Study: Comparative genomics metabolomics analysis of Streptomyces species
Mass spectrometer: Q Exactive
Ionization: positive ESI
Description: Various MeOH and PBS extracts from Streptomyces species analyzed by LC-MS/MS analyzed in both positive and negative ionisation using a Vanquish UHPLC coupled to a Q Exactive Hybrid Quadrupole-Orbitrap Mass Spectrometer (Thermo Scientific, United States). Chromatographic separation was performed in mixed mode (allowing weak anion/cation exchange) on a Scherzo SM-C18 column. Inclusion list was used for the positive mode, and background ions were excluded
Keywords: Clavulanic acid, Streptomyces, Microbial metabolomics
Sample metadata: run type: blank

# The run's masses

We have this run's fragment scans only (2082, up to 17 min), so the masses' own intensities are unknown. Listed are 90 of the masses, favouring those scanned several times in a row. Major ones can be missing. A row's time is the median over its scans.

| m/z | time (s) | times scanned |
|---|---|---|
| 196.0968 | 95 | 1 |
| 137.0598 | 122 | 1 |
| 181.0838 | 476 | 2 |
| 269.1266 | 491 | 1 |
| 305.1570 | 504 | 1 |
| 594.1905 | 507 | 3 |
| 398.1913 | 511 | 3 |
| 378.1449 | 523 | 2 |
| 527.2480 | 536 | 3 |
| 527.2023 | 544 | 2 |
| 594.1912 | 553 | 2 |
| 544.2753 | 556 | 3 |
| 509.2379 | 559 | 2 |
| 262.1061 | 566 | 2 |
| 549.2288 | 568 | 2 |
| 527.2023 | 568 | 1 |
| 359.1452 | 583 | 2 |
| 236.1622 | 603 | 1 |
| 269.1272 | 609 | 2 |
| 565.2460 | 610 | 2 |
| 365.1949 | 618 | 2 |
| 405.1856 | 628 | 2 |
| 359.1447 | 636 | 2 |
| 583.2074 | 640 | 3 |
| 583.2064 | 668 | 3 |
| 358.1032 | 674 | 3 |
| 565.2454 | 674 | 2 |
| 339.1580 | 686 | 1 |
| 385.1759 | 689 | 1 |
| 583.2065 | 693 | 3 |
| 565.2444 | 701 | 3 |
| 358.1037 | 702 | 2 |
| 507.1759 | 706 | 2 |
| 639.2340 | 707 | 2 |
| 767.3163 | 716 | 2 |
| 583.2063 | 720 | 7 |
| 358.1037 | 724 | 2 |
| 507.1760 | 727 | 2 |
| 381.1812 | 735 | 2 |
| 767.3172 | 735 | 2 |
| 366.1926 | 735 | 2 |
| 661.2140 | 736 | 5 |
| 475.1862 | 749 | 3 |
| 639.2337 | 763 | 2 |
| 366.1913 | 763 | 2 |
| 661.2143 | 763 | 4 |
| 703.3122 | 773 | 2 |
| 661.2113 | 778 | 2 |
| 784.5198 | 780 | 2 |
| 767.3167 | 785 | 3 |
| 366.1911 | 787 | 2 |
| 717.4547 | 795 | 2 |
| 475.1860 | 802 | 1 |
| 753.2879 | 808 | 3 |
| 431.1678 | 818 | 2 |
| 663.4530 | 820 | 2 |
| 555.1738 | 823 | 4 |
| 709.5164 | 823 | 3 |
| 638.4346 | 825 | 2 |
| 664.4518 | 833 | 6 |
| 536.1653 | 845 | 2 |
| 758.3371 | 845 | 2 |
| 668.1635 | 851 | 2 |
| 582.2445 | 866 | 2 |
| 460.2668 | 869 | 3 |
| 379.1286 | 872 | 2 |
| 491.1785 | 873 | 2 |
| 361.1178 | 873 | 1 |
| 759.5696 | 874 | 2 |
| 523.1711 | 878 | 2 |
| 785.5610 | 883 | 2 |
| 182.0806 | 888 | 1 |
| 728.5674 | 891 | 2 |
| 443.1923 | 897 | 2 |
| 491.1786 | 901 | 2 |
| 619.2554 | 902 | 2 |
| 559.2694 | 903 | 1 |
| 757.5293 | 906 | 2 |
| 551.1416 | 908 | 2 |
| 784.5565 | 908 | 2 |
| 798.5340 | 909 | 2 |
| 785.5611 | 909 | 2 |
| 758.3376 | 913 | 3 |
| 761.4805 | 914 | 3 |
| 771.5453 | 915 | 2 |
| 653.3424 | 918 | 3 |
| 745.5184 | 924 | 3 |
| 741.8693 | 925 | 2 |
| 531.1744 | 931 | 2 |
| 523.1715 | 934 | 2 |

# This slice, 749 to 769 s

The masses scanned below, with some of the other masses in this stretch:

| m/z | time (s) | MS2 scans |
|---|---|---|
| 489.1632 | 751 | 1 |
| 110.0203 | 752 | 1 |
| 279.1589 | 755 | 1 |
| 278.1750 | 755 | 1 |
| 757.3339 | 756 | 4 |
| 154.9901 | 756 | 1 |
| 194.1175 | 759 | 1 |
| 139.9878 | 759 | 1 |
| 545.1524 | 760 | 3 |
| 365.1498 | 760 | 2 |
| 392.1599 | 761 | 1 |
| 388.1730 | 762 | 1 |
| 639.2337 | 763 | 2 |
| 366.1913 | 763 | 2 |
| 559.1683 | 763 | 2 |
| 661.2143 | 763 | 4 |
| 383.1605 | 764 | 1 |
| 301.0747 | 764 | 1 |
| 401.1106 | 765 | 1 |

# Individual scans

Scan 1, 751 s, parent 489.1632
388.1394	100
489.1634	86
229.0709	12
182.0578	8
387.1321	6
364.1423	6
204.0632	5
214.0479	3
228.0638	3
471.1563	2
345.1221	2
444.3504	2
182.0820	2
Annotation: Ion C25H26N2NaO7+, likely [M+Na]+ of C25H26N2O7; structure open. (p = 0.78).
Peak assignments: 489.1634 C25H26N2NaO7+ precursor; 388.1394 C20H22NO7+ (C5H4NNa lost); 387.1321 C21H20N2NaO4+ (C4H6O3 lost); 229.0709 C10H13O6+; 204.0632 C9H11NNaO3+; 182.0578 C10H9NNaO+

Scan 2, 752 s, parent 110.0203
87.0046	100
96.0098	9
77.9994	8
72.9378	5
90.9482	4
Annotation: Likely inorganic or metal-containing ion. This scan alone may not settle the call. (p = 0.90)

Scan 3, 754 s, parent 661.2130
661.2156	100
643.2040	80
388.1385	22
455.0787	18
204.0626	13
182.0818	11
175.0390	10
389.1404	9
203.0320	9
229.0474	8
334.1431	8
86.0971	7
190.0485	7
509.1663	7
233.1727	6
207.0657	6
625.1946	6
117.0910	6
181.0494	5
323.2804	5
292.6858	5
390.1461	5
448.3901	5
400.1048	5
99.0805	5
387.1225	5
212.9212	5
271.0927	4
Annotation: Formula only (level 4): C30H36ClF3N2O9, [M+H]+.
Peak assignments: 661.2156 C30H37ClF3N2O9+ precursor; 643.2040 C30H35ClF3N2O8+ (H2O lost); 625.1946 C30H33ClF3N2O7+ (2 H2O lost); 390.1461 C19H24ClF3NO2+; 233.1727 C13H23F2O+; 207.0657 C11H11O4+; 204.0626 C12H8F2N+; 190.0485 C8H7F3NO+; 182.0818 C9H12NO3+; 181.0494 C9H9O4+; 175.0390 C10H7O3+; 117.0910 C6H13O2+; 99.0805 C6H11O+; 86.0971 C5H12N+

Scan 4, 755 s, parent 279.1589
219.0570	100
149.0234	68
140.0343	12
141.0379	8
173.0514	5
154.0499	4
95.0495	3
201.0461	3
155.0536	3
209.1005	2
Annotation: Ion C16H23O4+, likely [M+H]+ of C16H22O4; structure open.

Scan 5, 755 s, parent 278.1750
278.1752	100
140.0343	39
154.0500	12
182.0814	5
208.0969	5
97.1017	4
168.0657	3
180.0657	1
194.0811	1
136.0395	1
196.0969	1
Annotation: [M+H]+, C16H23NO3, CC1CC(C)C2c3c(ccn(O)c3=O)OC(C)C2(C)C1, 2-hydroxy-6,6a,8,10-tetramethyl-6,7,8,9,10,10a-hexahydroisochromeno[4,3-c]pyridin-1-one [level 2]. Compound class: Benzopyrans.
Peak assignments: 278.1752 C16H24NO3+ precursor; 208.0969 C11H14NO3+ (C5H10 lost); 194.0811 C10H12NO3+ (C6H12 lost); 182.0814 C9H12NO3+ (C7H12 lost); 180.0657 C9H10NO3+ (C7H14 lost); 168.0657 C8H10NO3+ (C8H14 lost); 154.0500 C7H8NO3+ (C9H16 lost); 140.0343 C6H6NO3+ (C10H18 lost); 136.0395 C7H6NO2+ (C9H18O lost)

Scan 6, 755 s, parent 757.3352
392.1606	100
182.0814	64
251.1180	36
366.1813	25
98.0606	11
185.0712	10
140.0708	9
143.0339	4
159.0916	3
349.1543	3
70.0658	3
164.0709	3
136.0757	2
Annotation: By mass alone: 140.0708 C7H10NO2+, 98.0606 C5H8NO+. Tentative formulas, best first: C30H53N4O18+ 0.30.

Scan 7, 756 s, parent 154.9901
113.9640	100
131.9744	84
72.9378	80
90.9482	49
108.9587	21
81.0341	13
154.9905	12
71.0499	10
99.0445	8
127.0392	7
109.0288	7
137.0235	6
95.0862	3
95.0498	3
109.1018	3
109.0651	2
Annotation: Likely inorganic or metal-containing ion. (p = 0.80)

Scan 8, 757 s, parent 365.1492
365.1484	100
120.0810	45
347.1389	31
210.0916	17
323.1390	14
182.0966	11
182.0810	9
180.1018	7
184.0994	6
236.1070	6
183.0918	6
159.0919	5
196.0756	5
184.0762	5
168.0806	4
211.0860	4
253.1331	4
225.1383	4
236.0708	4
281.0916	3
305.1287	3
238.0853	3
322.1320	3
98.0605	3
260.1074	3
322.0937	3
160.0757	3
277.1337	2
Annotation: Losses from the precursor: H2O to 347.1389, C2H2O to 323.1390, C5H7NO3 to 236.1070. By mass alone: 159.0919 C10H11N2+, 120.0810 C8H10N+, 98.0605 C5H8NO+. Tentative formulas, best first: C13H25N4O6S+ 0.44.

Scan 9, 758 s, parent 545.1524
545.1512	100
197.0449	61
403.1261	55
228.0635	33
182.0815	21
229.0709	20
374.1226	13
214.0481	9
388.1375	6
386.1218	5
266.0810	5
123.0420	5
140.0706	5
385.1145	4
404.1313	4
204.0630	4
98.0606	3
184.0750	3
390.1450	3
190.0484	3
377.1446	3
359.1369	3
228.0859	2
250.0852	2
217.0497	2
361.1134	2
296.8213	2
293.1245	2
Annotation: By mass alone: 98.0606 C5H8NO+. Tentative formulas, best first: C27H26N2NaO9+ 0.09.

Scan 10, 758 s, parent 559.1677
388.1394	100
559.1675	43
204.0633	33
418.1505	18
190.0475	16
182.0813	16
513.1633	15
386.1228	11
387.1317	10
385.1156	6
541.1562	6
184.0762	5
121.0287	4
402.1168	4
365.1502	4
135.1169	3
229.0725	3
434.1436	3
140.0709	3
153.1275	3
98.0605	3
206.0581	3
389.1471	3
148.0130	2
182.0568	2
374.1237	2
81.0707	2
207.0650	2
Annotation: Losses from the precursor: CH2O2 to 513.1633, C2H8NO4P to 418.1505. Tentative formulas, best first: C25H27N4O11+ 0.23.

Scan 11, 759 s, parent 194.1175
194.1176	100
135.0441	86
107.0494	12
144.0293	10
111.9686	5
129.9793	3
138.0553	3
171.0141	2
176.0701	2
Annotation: Tentatively (4-carboxyphenyl)methyl-trimethylazanium, C[N+](C)(C)Cc1ccc(C(=O)O)cc1 or a related isomer (C11H16NO2, [M]+). (p = 0.51).
Peak assignments: 194.1176 C11H16NO2+ precursor; 135.0441 C8H7O2+ (C3H9N lost); 107.0494 C7H7O+ (C4H9NO lost)
Ranked candidates for C11H16NO2 [M]+: (4-carboxyphenyl)methyl-trimethylazanium, C[N+](C)(C)Cc1ccc(C(=O)O)cc1: 0.48; (3-carboxyphenyl)methyl-trimethylazanium, C[N+](C)(C)Cc1cccc(C(=O)O)c1: 0.06; something else: 0.46

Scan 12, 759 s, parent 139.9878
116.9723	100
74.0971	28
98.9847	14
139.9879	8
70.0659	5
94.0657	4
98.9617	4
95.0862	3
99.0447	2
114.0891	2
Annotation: Likely inorganic or metal-containing ion. (p = 0.80)

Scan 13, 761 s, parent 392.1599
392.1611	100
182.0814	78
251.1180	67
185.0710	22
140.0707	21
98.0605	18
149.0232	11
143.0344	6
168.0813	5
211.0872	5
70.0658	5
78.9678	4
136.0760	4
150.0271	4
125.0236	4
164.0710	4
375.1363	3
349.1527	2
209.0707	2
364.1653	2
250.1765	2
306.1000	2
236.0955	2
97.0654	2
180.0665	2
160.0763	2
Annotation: Ion formula probably C22H22N3O4+. (p = 0.50).
Peak assignments: 392.1611 C22H22N3O4+ precursor; 251.1180 C16H15N2O+ (C6H7NO3 lost); 211.0872 C13H11N2O+ (C9H11NO3 lost); 185.0710 C11H9N2O+; 182.0814 C9H12NO3+; 168.0813 C12H10N+; 164.0710 C9H10NO2+; 149.0232 C8H5O3+; 143.0344 C6H7O4+; 140.0707 C7H10NO2+; 136.0760 C8H10NO+; 125.0236 C6H5O3+; 98.0605 C5H8NO+; 70.0658 C4H8N+

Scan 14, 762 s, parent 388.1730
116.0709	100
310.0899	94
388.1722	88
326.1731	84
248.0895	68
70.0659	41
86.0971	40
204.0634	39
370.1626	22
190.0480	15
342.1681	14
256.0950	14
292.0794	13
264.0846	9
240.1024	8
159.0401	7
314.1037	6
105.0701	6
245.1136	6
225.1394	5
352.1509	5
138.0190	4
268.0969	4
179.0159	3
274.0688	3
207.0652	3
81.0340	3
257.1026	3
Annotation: Ion formula probably C19H27NNaO6+. (p = 0.67).
Peak assignments: 388.1722 C19H27NNaO6+ precursor; 370.1626 C19H25NNaO5+ (H2O lost); 342.1681 C18H25NNaO4+ (CH2O2 lost); 326.1731 C18H25NNaO3+ (CH2O3 lost); 292.0794 C12H15NNaO6+ (C7H12 lost); 264.0846 C11H15NNaO5+ (C8H12O lost); 256.0950 C13H15NNaO3+ (C6H12O3 lost); 248.0895 C11H15NNaO4+ (C8H12O2 lost); 204.0634 C9H11NNaO3+ (C10H16O3 lost); 190.0480 C8H9NNaO3+ (C11H18O3 lost); 138.0190 C6H4NO3+; 116.0709 C5H10NO2+; 105.0701 C8H9+; 86.0971 C5H12N+; 70.0659 C4H8N+
Ranked candidates for C19H27NO6 [M+Na]+: Harzianic acid, CCCC=CC=CC(O)=C1C(=O)C(CC(O)(C(=O)O)C(C)C)N(C)C1=O: 0.13; CCCC=CC=CC(O)=C1C(=O)NC(CC(O)(C(=O)O)C(C)CC)C1=O (in silico): 0.04; something else: 0.83

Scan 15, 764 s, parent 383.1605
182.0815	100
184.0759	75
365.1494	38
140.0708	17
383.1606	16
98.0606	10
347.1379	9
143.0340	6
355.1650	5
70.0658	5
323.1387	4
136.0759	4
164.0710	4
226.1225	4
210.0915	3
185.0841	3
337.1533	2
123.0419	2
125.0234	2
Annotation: C21H23N2O5+ fits the precursor's mass; [M+H]+ of C21H22N2O5. Structure not assigned.
Peak assignments: 383.1606 C21H23N2O5+ precursor; 365.1494 C21H21N2O4+ (H2O lost); 355.1650 C20H23N2O4+ (CO lost); 323.1387 C19H19N2O3+ (C2H4O2 lost); 184.0759 C12H10NO+ (C9H13NO4 lost); 182.0815 C9H12NO3+; 143.0340 C6H7O4+; 140.0708 C7H10NO2+; 98.0606 C5H8NO+; 70.0658 C4H8N+

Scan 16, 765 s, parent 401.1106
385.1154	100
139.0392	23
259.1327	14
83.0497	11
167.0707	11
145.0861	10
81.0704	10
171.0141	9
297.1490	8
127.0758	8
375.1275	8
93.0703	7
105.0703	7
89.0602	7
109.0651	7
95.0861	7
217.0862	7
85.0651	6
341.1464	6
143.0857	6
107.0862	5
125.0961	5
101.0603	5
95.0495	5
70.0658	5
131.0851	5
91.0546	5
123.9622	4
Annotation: By mass alone: 145.0861 C7H13O3+, 143.0857 C11H11+, 139.0392 C7H7O3+, 127.0758 C7H11O2+, 125.0961 C8H13O+, 109.0651 C7H9O+, 107.0862 C8H11+, 105.0703 C8H9+, 101.0603 C5H9O2+, 95.0861 C7H11+, 93.0703 C7H9+, 89.0602 C4H9O2+, 85.0651 C5H9O+, 83.0497 C5H7O+, 81.0704 C6H9+.

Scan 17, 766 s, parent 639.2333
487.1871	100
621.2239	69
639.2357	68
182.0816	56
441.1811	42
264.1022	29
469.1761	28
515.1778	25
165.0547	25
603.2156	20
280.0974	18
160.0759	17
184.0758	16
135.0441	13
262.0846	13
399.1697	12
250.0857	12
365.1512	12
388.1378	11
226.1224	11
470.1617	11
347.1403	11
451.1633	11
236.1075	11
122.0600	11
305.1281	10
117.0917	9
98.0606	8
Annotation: Level 4: C34H36F2N2O6S | [M+H]+.
Peak assignments: 639.2357 C34H37F2N2O6S+ precursor; 621.2239 C34H35F2N2O5S+ (H2O lost); 603.2156 C34H33F2N2O4S+ (2 H2O lost); 399.1697 C23H25F2N2S+; 305.1281 C13H20FNO6+•; 264.1022 C17H14NO2+; 236.1075 C16H14NO+; 226.1224 C15H16NO+; 184.0758 C12H10NO+; 160.0759 C10H10NO+; 135.0441 C8H7O2+; 122.0600 C7H8NO+; 117.0917 C6H13O2+; 98.0606 C5H8NO+

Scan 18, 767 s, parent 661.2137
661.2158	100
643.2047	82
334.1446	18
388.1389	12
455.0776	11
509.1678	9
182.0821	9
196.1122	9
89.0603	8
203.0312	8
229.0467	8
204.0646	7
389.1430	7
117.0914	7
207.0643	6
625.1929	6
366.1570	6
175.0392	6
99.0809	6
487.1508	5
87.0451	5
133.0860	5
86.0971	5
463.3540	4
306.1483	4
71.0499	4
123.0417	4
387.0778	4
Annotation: Comes out with scan 17, and the two masses fit one molecule, C34H36F2N2O6S, as [M+H]+ there and [M+Na]+ here. From this scan alone: Losses from the precursor: H2O to 643.2047. By mass alone: 133.0860 C6H13O3+, 117.0914 C6H13O2+, 99.0809 C6H11O+, 89.0603 C4H9O2+, 86.0971 C5H12N+, 71.0499 C4H7O+. Tentative formulas, best first: C33H33N4O11+ 0.23.

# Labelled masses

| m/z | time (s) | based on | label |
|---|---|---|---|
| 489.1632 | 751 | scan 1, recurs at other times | probably C25H26N2O7 [M+Na]+ (perhaps background, or a peak's tail) |
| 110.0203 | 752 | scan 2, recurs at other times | probably an inorganic or metal-containing ion (perhaps background, or a peak's tail) |
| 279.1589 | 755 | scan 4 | probably C16H22O4 [M+H]+ |
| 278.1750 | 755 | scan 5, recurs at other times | putatively 2-hydroxy-6,6a,8,10-tetramethyl-6,7,8,9,10,10a-hexahydroisochromeno[4,3-c]pyridin-1-one, C16H23NO3 [M+H]+ (perhaps background, or a peak's tail) |
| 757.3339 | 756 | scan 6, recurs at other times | no label (perhaps background, or a peak's tail) |
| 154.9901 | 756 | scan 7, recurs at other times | probably an inorganic or metal-containing ion (perhaps background, or a peak's tail) |
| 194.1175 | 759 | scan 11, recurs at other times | tentatively (4-carboxyphenyl)methyl-trimethylazanium or an isomer, C11H16NO2 [M]+, usually a lab contaminant (perhaps background, or a peak's tail) |
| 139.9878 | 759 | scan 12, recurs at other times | probably an inorganic or metal-containing ion (perhaps background, or a peak's tail) |
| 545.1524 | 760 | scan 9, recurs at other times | no label (perhaps background, or a peak's tail) |
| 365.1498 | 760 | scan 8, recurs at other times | no label (perhaps background, or a peak's tail) |
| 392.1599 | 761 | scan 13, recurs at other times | tentatively C22H22N3O4+ (perhaps background, or a peak's tail) |
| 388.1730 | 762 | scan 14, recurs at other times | tentatively C19H27NNaO6+ (perhaps background, or a peak's tail) |
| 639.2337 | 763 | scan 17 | probably C34H36F2N2O6S [M+H]+ |
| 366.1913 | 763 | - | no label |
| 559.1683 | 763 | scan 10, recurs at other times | no label (perhaps background, or a peak's tail) |
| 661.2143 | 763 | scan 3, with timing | probably C30H36ClF3N2O9 [M+H]+, though it may just be [M+Na]+ of the molecule that gives 639.2337 (C34H36F2N2O6S) |
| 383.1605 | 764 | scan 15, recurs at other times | probably C21H22N2O5 [M+H]+ (perhaps background, or a peak's tail) |
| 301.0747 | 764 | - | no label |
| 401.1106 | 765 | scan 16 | no label |